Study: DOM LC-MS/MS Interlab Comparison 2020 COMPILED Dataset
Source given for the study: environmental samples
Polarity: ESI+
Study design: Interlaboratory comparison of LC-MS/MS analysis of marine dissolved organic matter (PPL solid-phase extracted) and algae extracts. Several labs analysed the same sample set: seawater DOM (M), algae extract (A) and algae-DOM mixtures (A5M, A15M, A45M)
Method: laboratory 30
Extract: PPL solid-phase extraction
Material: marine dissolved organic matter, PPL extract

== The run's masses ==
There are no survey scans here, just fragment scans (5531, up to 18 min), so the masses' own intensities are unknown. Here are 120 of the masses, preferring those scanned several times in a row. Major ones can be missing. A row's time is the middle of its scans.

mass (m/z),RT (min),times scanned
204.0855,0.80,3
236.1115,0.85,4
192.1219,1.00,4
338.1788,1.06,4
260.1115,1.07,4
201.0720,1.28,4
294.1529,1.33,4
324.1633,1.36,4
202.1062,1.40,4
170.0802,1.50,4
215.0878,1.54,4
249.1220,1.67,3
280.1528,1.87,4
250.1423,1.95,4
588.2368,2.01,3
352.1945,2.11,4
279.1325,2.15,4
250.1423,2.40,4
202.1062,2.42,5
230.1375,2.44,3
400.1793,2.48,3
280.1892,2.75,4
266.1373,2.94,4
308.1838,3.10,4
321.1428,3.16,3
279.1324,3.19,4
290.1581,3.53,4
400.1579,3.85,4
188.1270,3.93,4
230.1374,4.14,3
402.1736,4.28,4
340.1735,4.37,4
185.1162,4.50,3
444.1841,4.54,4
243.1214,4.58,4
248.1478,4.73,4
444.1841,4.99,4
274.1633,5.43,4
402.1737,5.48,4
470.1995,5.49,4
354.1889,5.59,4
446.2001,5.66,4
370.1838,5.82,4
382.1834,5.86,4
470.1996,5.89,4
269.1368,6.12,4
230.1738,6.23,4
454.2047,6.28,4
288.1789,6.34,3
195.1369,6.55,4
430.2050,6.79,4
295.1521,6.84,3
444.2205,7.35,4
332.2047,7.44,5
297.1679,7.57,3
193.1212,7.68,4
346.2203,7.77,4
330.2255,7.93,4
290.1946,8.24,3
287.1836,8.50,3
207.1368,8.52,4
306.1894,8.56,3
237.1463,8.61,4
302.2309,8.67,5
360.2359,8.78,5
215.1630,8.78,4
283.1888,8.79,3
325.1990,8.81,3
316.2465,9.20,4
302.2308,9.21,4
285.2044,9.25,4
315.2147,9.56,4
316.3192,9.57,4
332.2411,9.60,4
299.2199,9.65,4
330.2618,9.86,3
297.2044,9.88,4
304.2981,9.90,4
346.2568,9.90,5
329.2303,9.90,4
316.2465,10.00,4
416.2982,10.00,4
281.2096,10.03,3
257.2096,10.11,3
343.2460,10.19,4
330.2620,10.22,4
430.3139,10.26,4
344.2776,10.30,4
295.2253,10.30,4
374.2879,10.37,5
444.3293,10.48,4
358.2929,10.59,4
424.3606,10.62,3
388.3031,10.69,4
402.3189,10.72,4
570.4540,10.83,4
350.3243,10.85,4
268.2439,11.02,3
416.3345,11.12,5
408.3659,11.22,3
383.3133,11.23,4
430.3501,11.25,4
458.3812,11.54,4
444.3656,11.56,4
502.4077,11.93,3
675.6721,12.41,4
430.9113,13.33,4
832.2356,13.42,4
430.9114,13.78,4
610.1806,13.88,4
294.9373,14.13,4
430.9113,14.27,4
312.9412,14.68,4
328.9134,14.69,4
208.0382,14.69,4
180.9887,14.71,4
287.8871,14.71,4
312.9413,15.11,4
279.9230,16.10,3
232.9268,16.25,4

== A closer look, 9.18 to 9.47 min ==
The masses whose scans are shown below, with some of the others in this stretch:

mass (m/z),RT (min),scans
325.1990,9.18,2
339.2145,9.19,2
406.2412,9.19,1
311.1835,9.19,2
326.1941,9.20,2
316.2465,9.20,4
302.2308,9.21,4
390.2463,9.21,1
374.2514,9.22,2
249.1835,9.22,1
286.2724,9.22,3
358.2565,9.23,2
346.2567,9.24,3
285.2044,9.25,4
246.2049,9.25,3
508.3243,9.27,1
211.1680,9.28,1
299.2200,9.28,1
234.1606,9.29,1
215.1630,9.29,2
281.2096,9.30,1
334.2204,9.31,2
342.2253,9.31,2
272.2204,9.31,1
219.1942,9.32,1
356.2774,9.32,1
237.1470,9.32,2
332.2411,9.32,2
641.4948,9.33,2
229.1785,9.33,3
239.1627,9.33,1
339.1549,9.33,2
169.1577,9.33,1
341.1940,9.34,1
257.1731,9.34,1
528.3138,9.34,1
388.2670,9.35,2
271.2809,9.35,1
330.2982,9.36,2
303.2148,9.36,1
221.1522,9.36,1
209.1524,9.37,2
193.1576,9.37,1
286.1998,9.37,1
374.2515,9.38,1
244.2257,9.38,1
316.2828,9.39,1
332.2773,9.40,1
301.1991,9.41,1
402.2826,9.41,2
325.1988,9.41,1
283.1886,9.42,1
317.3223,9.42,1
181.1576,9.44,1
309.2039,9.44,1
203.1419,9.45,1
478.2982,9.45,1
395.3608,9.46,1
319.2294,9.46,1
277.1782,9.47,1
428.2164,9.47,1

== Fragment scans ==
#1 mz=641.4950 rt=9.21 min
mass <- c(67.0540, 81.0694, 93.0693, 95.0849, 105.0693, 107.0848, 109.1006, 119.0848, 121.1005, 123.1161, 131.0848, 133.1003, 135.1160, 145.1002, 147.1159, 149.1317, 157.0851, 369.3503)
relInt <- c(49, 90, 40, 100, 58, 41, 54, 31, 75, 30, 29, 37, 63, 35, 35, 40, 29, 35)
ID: C37H69O8+; most likely C37H68O8 as [M+H]+. No structure assigned.
Peak assignments: 157.0851 C8H13O3+ | 149.1317 C11H17+ | 147.1159 C11H15+ | 145.1002 C11H13+ | 135.1160 C10H15+ | 133.1003 C10H13+ | 131.0848 C10H11+ | 123.1161 C9H15+ | 121.1005 C9H13+ | 119.0848 C9H11+ | 109.1006 C8H13+ | 107.0848 C8H11+ | 105.0693 C8H9+ | 95.0849 C7H11+ | 93.0693 C7H9+ | 81.0694 C6H9+ | 67.0540 C5H7+

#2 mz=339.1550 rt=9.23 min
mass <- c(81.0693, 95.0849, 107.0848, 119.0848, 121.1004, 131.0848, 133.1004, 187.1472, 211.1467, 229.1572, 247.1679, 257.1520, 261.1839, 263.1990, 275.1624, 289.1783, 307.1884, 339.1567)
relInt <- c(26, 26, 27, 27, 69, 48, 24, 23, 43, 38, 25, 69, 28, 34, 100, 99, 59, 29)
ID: C16H28KO5+; most likely C16H28O5 as [M+K]+. No structure assigned. This ion alone may not settle the call.
Peak assignments: 339.1567 C16H28KO5+ (precursor) | 247.1679 C16H23O2+ | 229.1572 C16H21O+ | 187.1472 C14H19+ | 133.1004 C10H13+ | 131.0848 C10H11+ | 121.1004 C9H13+ | 119.0848 C9H11+ | 107.0848 C8H11+ | 95.0849 C7H11+ | 81.0693 C6H9+

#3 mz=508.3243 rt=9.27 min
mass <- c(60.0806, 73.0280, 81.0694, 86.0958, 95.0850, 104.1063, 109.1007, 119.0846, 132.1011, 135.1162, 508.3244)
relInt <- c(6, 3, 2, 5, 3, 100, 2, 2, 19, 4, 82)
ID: Tentatively CCC=CCC=CCC=CCC=CCC=CCC(=O)OCC(O)COC(OCC[N+](C)(C)C)C(=O)[O-] or a related isomer (C28H45NO7, [M+H]+).
Peak assignments: 508.3244 C28H46NO7+ (precursor) | 132.1011 C6H14NO2+ | 104.1063 C5H14NO+ | 86.0958 C5H12N+ | 60.0806 C3H10N+
Possible structures for C28H45NO7 [M+H]+ (probability): CCC=CCC=CCC=CCC=CCC=CCC(=O)OCC(O)COC(OCC[N+](C)(C)C)C(=O)[O-] (0.45) | none of these (0.55)

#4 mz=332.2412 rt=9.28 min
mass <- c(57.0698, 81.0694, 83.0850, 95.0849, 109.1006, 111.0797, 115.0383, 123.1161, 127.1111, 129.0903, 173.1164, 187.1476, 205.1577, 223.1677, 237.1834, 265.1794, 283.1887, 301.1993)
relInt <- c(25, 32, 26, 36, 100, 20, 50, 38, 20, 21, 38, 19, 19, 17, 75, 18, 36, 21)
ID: C17H34NO5+; most likely C17H30O5 as [M+NH4]+. No structure assigned.
Peak assignments: 301.1993 C16H29O5+ (CH5N lost) | 283.1887 C16H27O4+ | 237.1834 C15H25O2+ | 223.1677 C14H23O2+ | 205.1577 C14H21O+ | 187.1476 C14H19+ | 173.1164 C9H17O3+ | 129.0903 C7H13O2+ | 127.1111 C8H15O+ | 123.1161 C9H15+ | 115.0383 C5H7O3+ | 111.0797 C7H11O+ | 109.1006 C8H13+ | 95.0849 C7H11+ | 83.0850 C6H11+ | 81.0694 C6H9+ | 57.0698 C4H9+

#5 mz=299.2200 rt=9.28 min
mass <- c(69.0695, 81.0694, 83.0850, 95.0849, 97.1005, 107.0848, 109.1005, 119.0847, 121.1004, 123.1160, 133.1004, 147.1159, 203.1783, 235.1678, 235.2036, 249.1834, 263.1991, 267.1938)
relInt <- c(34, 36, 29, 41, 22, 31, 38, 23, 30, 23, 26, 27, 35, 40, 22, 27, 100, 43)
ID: Tentatively the lipid FA 16:2;O2 methyl ester (C17H30O4, [M+H]+).
Peak assignments: 267.1938 C16H27O3+ (CH4O lost) | 263.1991 C17H27O2+ (2 H2O lost) | 249.1834 C16H25O2+ | 235.2036 C16H27O+ (CH2O2 + H2O lost) | 235.1678 C15H23O2+ | 203.1783 C15H23+ | 147.1159 C11H15+ | 133.1004 C10H13+ | 123.1160 C9H15+ | 121.1004 C9H13+ | 119.0847 C9H11+ | 109.1005 C8H13+ | 107.0848 C8H11+ | 97.1005 C7H13+ | 95.0849 C7H11+ | 83.0850 C6H11+ | 81.0694 C6H9+ | 69.0695 C5H9+

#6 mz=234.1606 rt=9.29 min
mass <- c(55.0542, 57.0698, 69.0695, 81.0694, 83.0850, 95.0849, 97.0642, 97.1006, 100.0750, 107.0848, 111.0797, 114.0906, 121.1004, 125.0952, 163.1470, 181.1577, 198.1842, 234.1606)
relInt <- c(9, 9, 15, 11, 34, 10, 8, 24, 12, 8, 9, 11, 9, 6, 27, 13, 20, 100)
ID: Tentatively 12-chlorododecanamide, NC(=O)CCCCCCCCCCCCl or a related isomer (C12H24ClNO, [M+H]+).
Peak assignments: 234.1606 C12H25ClNO+ (precursor) | 198.1842 C12H24NO+ (HCl lost) | 125.0952 C8H13O+ | 121.1004 C9H13+ | 114.0906 C6H12NO+ | 111.0797 C7H11O+ | 107.0848 C8H11+ | 100.0750 C5H10NO+ | 97.1006 C7H13+ | 97.0642 C6H9O+ | 95.0849 C7H11+ | 83.0850 C6H11+ | 81.0694 C6H9+ | 69.0695 C5H9+ | 57.0698 C4H9+ | 55.0542 C4H7+

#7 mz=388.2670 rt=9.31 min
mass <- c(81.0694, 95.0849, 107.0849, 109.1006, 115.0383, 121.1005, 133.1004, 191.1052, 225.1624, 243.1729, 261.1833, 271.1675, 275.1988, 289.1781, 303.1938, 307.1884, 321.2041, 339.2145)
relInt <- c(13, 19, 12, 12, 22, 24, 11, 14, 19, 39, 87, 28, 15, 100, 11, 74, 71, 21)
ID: C20H38NO6+; most likely C20H34O6 as [M+NH4]+. No structure assigned.
Peak assignments: 339.2145 C19H31O5+ | 321.2041 C19H29O4+ | 307.1884 C18H27O4+ | 303.1938 C19H27O3+ | 289.1781 C18H25O3+ | 275.1988 C18H27O2+ | 271.1675 C18H23O2+ | 261.1833 C17H25O2+ | 243.1729 C17H23O+ | 225.1624 C17H21+ | 191.1052 C12H15O2+ | 133.1004 C10H13+ | 121.1005 C9H13+ | 115.0383 C5H7O3+ | 109.1006 C8H13+ | 107.0849 C8H11+ | 95.0849 C7H11+ | 81.0694 C6H9+

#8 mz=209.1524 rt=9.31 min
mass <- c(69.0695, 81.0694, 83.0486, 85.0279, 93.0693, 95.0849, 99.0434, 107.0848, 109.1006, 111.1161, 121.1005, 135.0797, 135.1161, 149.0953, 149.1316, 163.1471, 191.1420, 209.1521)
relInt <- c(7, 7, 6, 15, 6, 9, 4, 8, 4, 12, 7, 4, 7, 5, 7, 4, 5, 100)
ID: Composition C13H21O2+; not identified further.
Peak assignments: 209.1521 C13H21O2+ (precursor) | 191.1420 C13H19O+ (H2O lost) | 163.1471 C12H19+ (CH2O2 lost) | 149.1316 C11H17+ (C2H4O2 lost) | 149.0953 C10H13O+ (C3H8O lost) | 135.1161 C10H15+ (C3H6O2 lost) | 135.0797 C9H11O+ (C4H10O lost) | 121.1005 C9H13+ (C4H8O2 lost) | 111.1161 C8H15+ (C5H6O2 lost) | 109.1006 C8H13+ | 107.0848 C8H11+ | 99.0434 C5H7O2+ | 95.0849 C7H11+ | 93.0693 C7H9+ | 85.0279 C4H5O2+ | 83.0486 C5H7O+ | 81.0694 C6H9+ | 69.0695 C5H9+

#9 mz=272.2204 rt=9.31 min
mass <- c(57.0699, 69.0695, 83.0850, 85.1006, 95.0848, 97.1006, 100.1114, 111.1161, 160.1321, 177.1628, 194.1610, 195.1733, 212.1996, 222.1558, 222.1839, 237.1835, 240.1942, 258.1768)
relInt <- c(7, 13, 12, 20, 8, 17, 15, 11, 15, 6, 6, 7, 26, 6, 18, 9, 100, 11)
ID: Composition C15H30NO3+; not identified further.
Peak assignments: 240.1942 C14H26NO2+ (CH4O lost) | 237.1835 C15H25O2+ (H2O + NH3 lost) | 222.1839 C14H24NO+ | 212.1996 C13H26NO+ (C2H4O2 lost) | 195.1733 C13H23O+ (C2H7NO2 lost) | 177.1628 C13H21+ | 160.1321 C8H18NO2+ | 111.1161 C8H15+ | 100.1114 C6H14N+ | 97.1006 C7H13+ | 95.0848 C7H11+ | 85.1006 C6H13+ | 83.0850 C6H11+ | 69.0695 C5H9+ | 57.0699 C4H9+

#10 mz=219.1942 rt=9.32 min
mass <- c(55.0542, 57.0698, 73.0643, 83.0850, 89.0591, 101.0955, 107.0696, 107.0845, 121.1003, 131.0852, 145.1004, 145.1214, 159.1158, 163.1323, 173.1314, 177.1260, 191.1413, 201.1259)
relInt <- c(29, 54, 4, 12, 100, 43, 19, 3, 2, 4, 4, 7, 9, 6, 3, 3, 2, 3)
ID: [M+H]+ of C12H26O3, probably 1-[2-(2-butoxyethoxy)ethoxy]butane, CCCCOCCOCCOCCCC. Class: Organooxygen compounds.
Peak assignments: 163.1323 C8H19O3+ (*OCCOCCOCCCC) | 145.1214 C8H17O2+ (*CCOCCOCCCC) | 107.0696 C4H11O3+ | 101.0955 C6H13O+ (*CCOCCCC) | 83.0850 C6H11+ | 57.0698 C4H9+ (*CCCC) | 55.0542 C4H7+
Possible structures for C12H26O3 [M+H]+ (probability): 1-[2-(2-butoxyethoxy)ethoxy]butane, CCCCOCCOCCOCCCC (0.72) | none of these (0.28)

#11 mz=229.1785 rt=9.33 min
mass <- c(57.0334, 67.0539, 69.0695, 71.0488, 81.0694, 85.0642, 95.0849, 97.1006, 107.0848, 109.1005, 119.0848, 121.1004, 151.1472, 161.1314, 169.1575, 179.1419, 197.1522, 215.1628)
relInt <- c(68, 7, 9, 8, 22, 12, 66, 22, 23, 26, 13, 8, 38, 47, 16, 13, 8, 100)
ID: Composition C13H25O3+; not identified further. Class: Fatty Acyls.
Peak assignments: 215.1628 C12H23O3+ (CH2 lost) | 197.1522 C12H21O2+ (CH4O lost) | 179.1419 C12H19O+ | 169.1575 C11H21O+ (C2H4O2 lost) | 161.1314 C12H17+ | 151.1472 C11H19+ (C2H6O3 lost) | 121.1004 C9H13+ | 119.0848 C9H11+ | 109.1005 C8H13+ | 107.0848 C8H11+ | 97.1006 C7H13+ | 95.0849 C7H11+ | 85.0642 C5H9O+ | 81.0694 C6H9+ | 71.0488 C4H7O+ | 69.0695 C5H9+ | 67.0539 C5H7+ | 57.0334 C3H5O+

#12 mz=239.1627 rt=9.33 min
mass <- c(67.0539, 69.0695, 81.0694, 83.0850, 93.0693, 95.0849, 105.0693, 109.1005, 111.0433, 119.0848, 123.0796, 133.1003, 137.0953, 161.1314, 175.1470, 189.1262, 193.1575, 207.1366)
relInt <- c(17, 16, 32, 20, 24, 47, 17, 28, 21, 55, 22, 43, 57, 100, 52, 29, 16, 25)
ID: Composition C14H23O3+; not identified further.
Peak assignments: 207.1366 C13H19O2+ (CH4O lost) | 193.1575 C13H21O+ (CH2O2 lost) | 189.1262 C13H17O+ | 175.1470 C13H19+ (CH2O2 + H2O lost) | 161.1314 C12H17+ (C2H6O3 lost) | 137.0953 C9H13O+ | 133.1003 C10H13+ | 123.0796 C8H11O+ | 119.0848 C9H11+ | 111.0433 C6H7O2+ | 109.1005 C8H13+ | 105.0693 C8H9+ | 95.0849 C7H11+ | 93.0693 C7H9+ | 83.0850 C6H11+ | 81.0694 C6H9+ | 69.0695 C5H9+ | 67.0539 C5H7+

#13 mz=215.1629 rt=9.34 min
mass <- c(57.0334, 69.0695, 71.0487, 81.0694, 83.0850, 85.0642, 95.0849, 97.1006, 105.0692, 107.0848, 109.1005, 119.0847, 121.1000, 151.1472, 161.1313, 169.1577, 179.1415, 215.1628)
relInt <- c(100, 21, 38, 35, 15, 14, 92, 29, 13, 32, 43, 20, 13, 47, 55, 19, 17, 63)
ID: Composition C12H23O3+; not identified further.
Peak assignments: 215.1628 C12H23O3+ (precursor) | 179.1415 C12H19O+ (2 H2O lost) | 169.1577 C11H21O+ (CH2O2 lost) | 161.1313 C12H17+ (3 H2O lost) | 151.1472 C11H19+ (CH2O2 + H2O lost) | 121.1000 C9H13+ | 119.0847 C9H11+ | 109.1005 C8H13+ | 107.0848 C8H11+ | 105.0692 C8H9+ | 97.1006 C7H13+ | 95.0849 C7H11+ | 85.0642 C5H9O+ | 83.0850 C6H11+ | 81.0694 C6H9+ | 71.0487 C4H7O+ | 69.0695 C5H9+ | 57.0334 C3H5O+

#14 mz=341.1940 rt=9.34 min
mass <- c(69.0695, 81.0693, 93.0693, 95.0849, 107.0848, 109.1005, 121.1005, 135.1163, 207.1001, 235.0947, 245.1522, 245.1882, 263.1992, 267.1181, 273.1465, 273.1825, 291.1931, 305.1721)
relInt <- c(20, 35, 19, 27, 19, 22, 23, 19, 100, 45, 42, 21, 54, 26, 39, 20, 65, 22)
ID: C18H29O6+; most likely C18H28O6 as [M+H]+. No structure assigned.
Peak assignments: 305.1721 C18H25O4+ (2 H2O lost) | 273.1465 C17H21O3+ | 263.1992 C17H27O2+ (CH2O4 lost) | 245.1882 C17H25O+ (CH4O5 lost) | 245.1522 C16H21O2+ | 207.1001 C12H15O3+ | 135.1163 C10H15+ | 121.1005 C9H13+ | 109.1005 C8H13+ | 107.0848 C8H11+ | 95.0849 C7H11+ | 93.0693 C7H9+ | 81.0693 C6H9+ | 69.0695 C5H9+

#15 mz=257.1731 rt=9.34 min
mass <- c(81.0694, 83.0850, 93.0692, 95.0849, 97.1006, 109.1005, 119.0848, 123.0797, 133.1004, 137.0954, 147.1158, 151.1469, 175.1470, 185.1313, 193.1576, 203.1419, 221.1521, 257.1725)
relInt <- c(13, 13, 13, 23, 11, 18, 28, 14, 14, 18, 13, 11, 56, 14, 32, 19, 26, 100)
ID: Composition C14H25O4+; not identified further. Class: Fatty Acyls.
Peak assignments: 257.1725 C14H25O4+ (precursor) | 221.1521 C14H21O2+ (2 H2O lost) | 203.1419 C14H19O+ (3 H2O lost) | 193.1576 C13H21O+ (CH2O2 + H2O lost) | 185.1313 C14H17+ | 175.1470 C13H19+ | 151.1469 C11H19+ | 147.1158 C11H15+ | 137.0954 C9H13O+ | 133.1004 C10H13+ | 123.0797 C8H11O+ | 119.0848 C9H11+ | 109.1005 C8H13+ | 97.1006 C7H13+ | 95.0849 C7H11+ | 93.0692 C7H9+ | 83.0850 C6H11+ | 81.0694 C6H9+

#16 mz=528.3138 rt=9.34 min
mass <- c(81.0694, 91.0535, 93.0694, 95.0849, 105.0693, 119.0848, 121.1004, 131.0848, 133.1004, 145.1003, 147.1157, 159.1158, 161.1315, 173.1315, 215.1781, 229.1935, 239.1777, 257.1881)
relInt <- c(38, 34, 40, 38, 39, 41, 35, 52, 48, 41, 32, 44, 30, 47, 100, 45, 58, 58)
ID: Best ion formula, uncertain: C27H46NO9+.
Peak assignments: 257.1881 C18H25O+ | 239.1777 C18H23+ | 229.1935 C17H25+ | 215.1781 C16H23+ | 173.1315 C13H17+ | 161.1315 C12H17+ | 159.1158 C12H15+ | 147.1157 C11H15+ | 145.1003 C11H13+ | 133.1004 C10H13+ | 131.0848 C10H11+ | 121.1004 C9H13+ | 119.0848 C9H11+ | 105.0693 C8H9+ | 95.0849 C7H11+ | 93.0694 C7H9+ | 91.0535 C7H7+ | 81.0694 C6H9+

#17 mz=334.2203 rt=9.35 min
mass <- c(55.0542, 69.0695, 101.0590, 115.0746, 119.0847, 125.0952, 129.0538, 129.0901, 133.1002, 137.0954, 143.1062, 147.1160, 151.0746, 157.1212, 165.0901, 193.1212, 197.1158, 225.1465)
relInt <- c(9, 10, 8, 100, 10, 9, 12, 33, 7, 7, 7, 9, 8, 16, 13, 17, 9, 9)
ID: C16H32NO6+; most likely C16H28O6 as [M+NH4]+. No structure assigned.
Peak assignments: 225.1465 C13H21O3+ | 165.0901 C10H13O2+ | 157.1212 C9H17O2+ | 151.0746 C9H11O2+ | 147.1160 C11H15+ | 143.1062 C8H15O2+ | 137.0954 C9H13O+ | 133.1002 C10H13+ | 129.0901 C7H13O2+ | 129.0538 C6H9O3+ | 125.0952 C8H13O+ | 119.0847 C9H11+ | 115.0746 C6H11O2+ | 101.0590 C5H9O2+ | 69.0695 C5H9+ | 55.0542 C4H7+

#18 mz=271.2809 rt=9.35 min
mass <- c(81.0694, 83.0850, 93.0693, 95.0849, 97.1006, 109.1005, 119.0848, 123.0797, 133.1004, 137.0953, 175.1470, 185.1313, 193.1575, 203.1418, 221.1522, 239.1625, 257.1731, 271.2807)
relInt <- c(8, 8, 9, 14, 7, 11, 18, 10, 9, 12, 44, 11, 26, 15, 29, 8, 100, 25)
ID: Formula: undetermined. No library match.

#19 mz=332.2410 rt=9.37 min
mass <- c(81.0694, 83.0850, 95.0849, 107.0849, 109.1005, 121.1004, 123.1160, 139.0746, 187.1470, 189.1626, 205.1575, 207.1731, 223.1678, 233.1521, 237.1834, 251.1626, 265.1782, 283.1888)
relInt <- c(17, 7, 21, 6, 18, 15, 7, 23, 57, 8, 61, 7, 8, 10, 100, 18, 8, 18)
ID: Composition C17H34NO5+; not identified further.
Peak assignments: 283.1888 C16H27O4+ | 265.1782 C16H25O3+ | 251.1626 C15H23O3+ | 237.1834 C15H25O2+ | 233.1521 C15H21O2+ | 223.1678 C14H23O2+ | 207.1731 C14H23O+ | 205.1575 C14H21O+ | 189.1626 C14H21+ | 187.1470 C14H19+ | 139.0746 C8H11O2+ | 123.1160 C9H15+ | 121.1004 C9H13+ | 109.1005 C8H13+ | 107.0849 C8H11+ | 95.0849 C7H11+ | 83.0850 C6H11+ | 81.0694 C6H9+

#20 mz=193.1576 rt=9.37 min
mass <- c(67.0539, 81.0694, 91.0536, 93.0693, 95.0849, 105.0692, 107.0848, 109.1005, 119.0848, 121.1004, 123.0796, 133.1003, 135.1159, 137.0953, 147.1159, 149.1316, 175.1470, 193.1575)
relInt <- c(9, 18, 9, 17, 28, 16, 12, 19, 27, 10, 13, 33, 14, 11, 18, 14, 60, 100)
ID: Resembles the [M+H-2H2O]+ spectrum of 12-Hydroxy lauric acid (O=C(O)CCCCCCCCCCCO, m/z 181.1587); the precursor differs by +C. Ion formula C13H21O+.
Peak assignments: 193.1575 C13H21O+ (precursor) | 175.1470 C13H19+ (H2O lost) | 149.1316 C11H17+ (C2H4O lost) | 147.1159 C11H15+ (C2H6O lost) | 137.0953 C9H13O+ (C4H8 lost) | 135.1159 C10H15+ (C3H6O lost) | 133.1003 C10H13+ (C3H8O lost) | 123.0796 C8H11O+ (C5H10 lost) | 121.1004 C9H13+ (C4H8O lost) | 119.0848 C9H11+ (C4H10O lost) | 109.1005 C8H13+ (C5H8O lost) | 107.0848 C8H11+ (C5H10O lost) | 105.0692 C8H9+ (C5H12O lost) | 95.0849 C7H11+ (C6H10O lost) | 93.0693 C7H9+ | 91.0536 C7H7+ | 81.0694 C6H9+ | 67.0539 C5H7+

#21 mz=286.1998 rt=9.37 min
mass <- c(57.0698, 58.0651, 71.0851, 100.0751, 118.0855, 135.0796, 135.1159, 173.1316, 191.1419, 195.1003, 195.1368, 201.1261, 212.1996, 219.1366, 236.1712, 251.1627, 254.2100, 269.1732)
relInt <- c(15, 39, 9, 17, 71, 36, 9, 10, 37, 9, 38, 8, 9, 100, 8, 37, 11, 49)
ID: Composition C15H28NO4+; not identified further.
Peak assignments: 269.1732 C15H25O4+ (NH3 lost) | 251.1627 C15H23O3+ (H2O + NH3 lost) | 219.1366 C14H19O2+ | 212.1996 C13H26NO+ (C2H2O3 lost) | 201.1261 C14H17O+ | 195.1368 C12H19O2+ (C3H9NO2 lost) | 191.1419 C13H19O+ | 173.1316 C13H17+ | 135.1159 C10H15+ | 135.0796 C9H11O+ | 71.0851 C5H11+ | 57.0698 C4H9+

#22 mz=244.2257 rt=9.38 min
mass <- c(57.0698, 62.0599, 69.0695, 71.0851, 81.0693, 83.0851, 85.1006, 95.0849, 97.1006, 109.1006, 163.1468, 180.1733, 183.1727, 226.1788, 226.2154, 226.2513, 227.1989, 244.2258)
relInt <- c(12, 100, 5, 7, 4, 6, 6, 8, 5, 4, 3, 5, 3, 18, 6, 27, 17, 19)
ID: Fragments are those of a N-acylethanolamine. Mass fits NAE 12:0, C14H29NO2, as [M+H]+.
Peak assignments: 244.2258 C14H30NO2+ (precursor) | 227.1989 C14H27O2+ (NH3 lost) | 226.2154 C14H28NO+ (H2O lost) | 180.1733 C12H22N+ | 97.1006 C7H13+ | 95.0849 C7H11+ | 85.1006 C6H13+ | 83.0851 C6H11+ | 81.0693 C6H9+ | 71.0851 C5H11+ | 69.0695 C5H9+ | 62.0599 C2H8NO+ | 57.0698 C4H9+

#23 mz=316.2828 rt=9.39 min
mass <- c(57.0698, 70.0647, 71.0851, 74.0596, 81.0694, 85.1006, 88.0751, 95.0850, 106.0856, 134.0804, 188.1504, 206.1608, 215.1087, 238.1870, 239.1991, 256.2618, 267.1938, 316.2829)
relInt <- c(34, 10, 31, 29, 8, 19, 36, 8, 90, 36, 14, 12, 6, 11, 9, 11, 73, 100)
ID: Composition C18H38NO3+; not identified further.
Peak assignments: 316.2829 C18H38NO3+ (precursor) | 256.2618 C16H34NO+ (C2H4O2 lost) | 239.1991 C15H27O2+ | 95.0850 C7H11+ | 85.1006 C6H13+ | 81.0694 C6H9+ | 71.0851 C5H11+ | 57.0698 C4H9+

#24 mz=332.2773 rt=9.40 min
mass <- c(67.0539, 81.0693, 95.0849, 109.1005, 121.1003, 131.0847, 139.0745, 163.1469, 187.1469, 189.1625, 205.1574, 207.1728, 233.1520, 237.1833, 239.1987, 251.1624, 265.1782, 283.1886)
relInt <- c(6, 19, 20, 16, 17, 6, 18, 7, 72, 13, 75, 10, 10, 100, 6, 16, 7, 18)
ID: C18H38NO4+; most likely C18H34O4 as [M+NH4]+. No structure assigned. Much of the strong signal is not assigned to this ion.

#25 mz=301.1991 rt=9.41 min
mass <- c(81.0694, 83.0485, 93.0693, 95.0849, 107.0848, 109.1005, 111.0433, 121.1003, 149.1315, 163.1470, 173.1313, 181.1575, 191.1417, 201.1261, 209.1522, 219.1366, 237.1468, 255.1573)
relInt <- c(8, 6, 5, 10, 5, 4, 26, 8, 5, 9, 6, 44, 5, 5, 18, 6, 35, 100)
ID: Comes out with scan 2, and together they fit one molecule, C16H28O5, as [M+K]+ there and [M+H]+ here. That would make the ion C16H29O5+.
Peak assignments: 255.1573 C14H23O4+ (C2H6O lost) | 237.1468 C14H21O3+ | 219.1366 C14H19O2+ | 209.1522 C13H21O2+ (C3H8O3 lost) | 201.1261 C14H17O+ | 191.1417 C13H19O+ | 181.1575 C12H21O+ | 173.1313 C13H17+ | 163.1470 C12H19+ | 149.1315 C11H17+ | 121.1003 C9H13+ | 111.0433 C6H7O2+ | 107.0848 C8H11+ | 95.0849 C7H11+ | 93.0693 C7H9+ | 83.0485 C5H7O+ | 81.0694 C6H9+

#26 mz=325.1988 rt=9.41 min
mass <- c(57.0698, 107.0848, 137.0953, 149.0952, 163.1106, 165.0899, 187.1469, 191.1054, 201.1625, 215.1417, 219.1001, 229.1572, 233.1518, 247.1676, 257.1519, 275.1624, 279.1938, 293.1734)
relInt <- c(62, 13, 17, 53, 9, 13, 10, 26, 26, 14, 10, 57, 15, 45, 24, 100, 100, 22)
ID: Composition C18H29O5+; not identified further.
Peak assignments: 293.1734 C17H25O4+ (CH4O lost) | 279.1938 C17H27O3+ (CH2O2 lost) | 275.1624 C17H23O3+ | 257.1519 C17H21O2+ | 247.1676 C16H23O2+ (C2H6O3 lost) | 233.1518 C15H21O2+ (C3H8O3 lost) | 229.1572 C16H21O+ | 215.1417 C15H19O+ | 201.1625 C15H21+ | 191.1054 C12H15O2+ | 187.1469 C14H19+ | 165.0899 C10H13O2+ | 163.1106 C11H15O+ | 149.0952 C10H13O+ | 137.0953 C9H13O+ | 107.0848 C8H11+ | 57.0698 C4H9+

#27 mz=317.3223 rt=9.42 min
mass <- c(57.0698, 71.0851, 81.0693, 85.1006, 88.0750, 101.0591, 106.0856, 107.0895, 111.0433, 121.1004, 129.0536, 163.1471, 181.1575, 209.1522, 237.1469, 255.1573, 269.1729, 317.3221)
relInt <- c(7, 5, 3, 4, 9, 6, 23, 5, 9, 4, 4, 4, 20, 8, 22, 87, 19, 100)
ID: Composition C19H42NO2+; not identified further. What was isolated is the M+1 isotope of that ion.

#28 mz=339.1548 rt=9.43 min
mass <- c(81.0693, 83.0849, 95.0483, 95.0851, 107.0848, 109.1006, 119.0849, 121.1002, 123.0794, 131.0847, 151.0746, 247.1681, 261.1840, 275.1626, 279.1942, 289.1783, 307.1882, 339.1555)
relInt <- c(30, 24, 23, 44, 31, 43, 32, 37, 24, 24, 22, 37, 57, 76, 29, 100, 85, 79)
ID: Best ion formula, uncertain: C19H24NaO4+. This ion alone may not settle the call.
Peak assignments: 339.1555 C19H24NaO4+ (precursor) | 275.1626 C17H23O3+ (C2HNaO lost) | 247.1681 C16H23O2+ (C3HNaO2 lost) | 151.0746 C9H11O2+ | 131.0847 C10H11+ | 123.0794 C8H11O+ | 121.1002 C9H13+ | 119.0849 C9H11+ | 109.1006 C8H13+ | 107.0848 C8H11+ | 95.0851 C7H11+ | 95.0483 C6H7O+ | 83.0849 C6H11+ | 81.0693 C6H9+

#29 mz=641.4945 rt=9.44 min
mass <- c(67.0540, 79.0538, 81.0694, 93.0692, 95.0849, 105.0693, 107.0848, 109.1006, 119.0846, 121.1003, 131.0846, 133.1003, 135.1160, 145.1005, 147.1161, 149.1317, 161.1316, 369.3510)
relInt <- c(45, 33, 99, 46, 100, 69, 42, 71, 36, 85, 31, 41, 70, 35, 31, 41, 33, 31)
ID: C37H69O8+; most likely C37H68O8 as [M+H]+. No structure assigned.
Peak assignments: 161.1316 C12H17+ | 149.1317 C11H17+ | 147.1161 C11H15+ | 145.1005 C11H13+ | 135.1160 C10H15+ | 133.1003 C10H13+ | 131.0846 C10H11+ | 121.1003 C9H13+ | 119.0846 C9H11+ | 109.1006 C8H13+ | 107.0848 C8H11+ | 105.0693 C8H9+ | 95.0849 C7H11+ | 93.0692 C7H9+ | 81.0694 C6H9+ | 79.0538 C6H7+ | 67.0540 C5H7+

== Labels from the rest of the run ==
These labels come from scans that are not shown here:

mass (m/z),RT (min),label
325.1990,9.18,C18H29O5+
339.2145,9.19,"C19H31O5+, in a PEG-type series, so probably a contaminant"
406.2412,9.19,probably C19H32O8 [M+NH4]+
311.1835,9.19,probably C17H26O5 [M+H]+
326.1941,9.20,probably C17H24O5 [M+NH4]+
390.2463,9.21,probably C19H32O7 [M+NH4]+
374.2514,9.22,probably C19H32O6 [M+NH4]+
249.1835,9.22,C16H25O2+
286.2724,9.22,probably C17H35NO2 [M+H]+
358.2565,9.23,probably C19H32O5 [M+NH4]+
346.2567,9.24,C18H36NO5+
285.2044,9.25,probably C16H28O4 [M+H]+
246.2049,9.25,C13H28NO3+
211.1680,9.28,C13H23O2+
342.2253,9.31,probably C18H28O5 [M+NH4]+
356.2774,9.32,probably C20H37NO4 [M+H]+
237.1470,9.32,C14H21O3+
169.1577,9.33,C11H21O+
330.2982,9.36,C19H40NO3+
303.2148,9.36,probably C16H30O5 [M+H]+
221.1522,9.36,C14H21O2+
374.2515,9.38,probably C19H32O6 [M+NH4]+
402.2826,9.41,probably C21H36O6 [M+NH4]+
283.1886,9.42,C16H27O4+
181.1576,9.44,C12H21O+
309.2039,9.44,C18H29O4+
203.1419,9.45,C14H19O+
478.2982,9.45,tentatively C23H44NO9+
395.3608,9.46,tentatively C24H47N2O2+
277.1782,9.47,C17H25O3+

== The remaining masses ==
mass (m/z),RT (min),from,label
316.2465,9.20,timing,probably [M+NH4]+ of the molecule that gives 299.2200 (tentatively FA 16:2;O2 methyl ester)
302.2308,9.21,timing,probably [M+NH4]+ of the molecule that gives 285.2044 (C16H28O4)
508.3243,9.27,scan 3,"tentatively CCC=CCC=CCC=CCC=CCC=CCC(=O)OCC(O)COC(OCC[N+](C)(C)C)C(=O)[O-] or an isomer, C28H45NO7 [M+H]+"
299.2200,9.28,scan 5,"tentatively FA 16:2;O2 methyl ester, C17H30O4 [M+H]+"
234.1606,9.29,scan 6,"tentatively 12-chlorododecanamide or an isomer, C12H24ClNO [M+H]+"
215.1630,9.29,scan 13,C12H23O3+
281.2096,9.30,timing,probably [M+H-H2O]+ of the molecule that gives 299.2200 (tentatively FA 16:2;O2 methyl ester)
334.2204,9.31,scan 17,probably C16H28O6 [M+NH4]+
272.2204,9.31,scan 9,C15H30NO3+
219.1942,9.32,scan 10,"likely 1-[2-(2-butoxyethoxy)ethoxy]butane, C12H26O3 [M+H]+, usually a lab contaminant"
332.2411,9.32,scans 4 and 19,probably C17H30O5 [M+NH4]+
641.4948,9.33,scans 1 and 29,probably C37H68O8 [M+H]+
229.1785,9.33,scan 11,C13H25O3+
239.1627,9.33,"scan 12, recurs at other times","C14H23O3+ (perhaps background, or a peak's tail)"
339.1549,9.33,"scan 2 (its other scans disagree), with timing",probably [M+K]+ of the molecule that gives 301.1991 (C16H28O5)
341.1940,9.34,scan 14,probably C18H28O6 [M+H]+
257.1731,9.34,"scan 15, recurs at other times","C14H25O4+ (perhaps background, or a peak's tail)"
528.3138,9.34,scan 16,tentatively C27H46NO9+
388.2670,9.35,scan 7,probably C20H34O6 [M+NH4]+
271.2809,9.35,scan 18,no label
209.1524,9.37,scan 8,C13H21O2+
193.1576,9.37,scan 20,C13H21O+
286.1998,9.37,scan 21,C15H28NO4+
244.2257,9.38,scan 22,"NAE 12:0, C14H29NO2 [M+H]+"
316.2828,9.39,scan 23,C18H38NO3+
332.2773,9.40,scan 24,probably C18H34O4 [M+NH4]+ (the spectrum may be mixed)
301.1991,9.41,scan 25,probably C16H28O5 [M+H]+
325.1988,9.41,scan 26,C18H29O5+
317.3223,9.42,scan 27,perhaps an isotope peak of C19H42NO2+
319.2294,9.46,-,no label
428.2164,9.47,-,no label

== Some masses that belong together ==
- At 9.25 min, 2 masses probably come from one molecule, C16H28O4: 285.2044 [M+H]+ and 302.2308 [M+NH4]+.
- At 9.28 min, 3 masses probably come from one molecule, tentatively FA 16:2;O2 methyl ester (C17H30O4): 299.2200 [M+H]+, 316.2465 [M+NH4]+ and 281.2096 [M+H-H2O]+.
- At 9.41 min, 2 masses probably come from one molecule, C16H28O5: 301.1991 [M+H]+ and 339.1549 [M+K]+.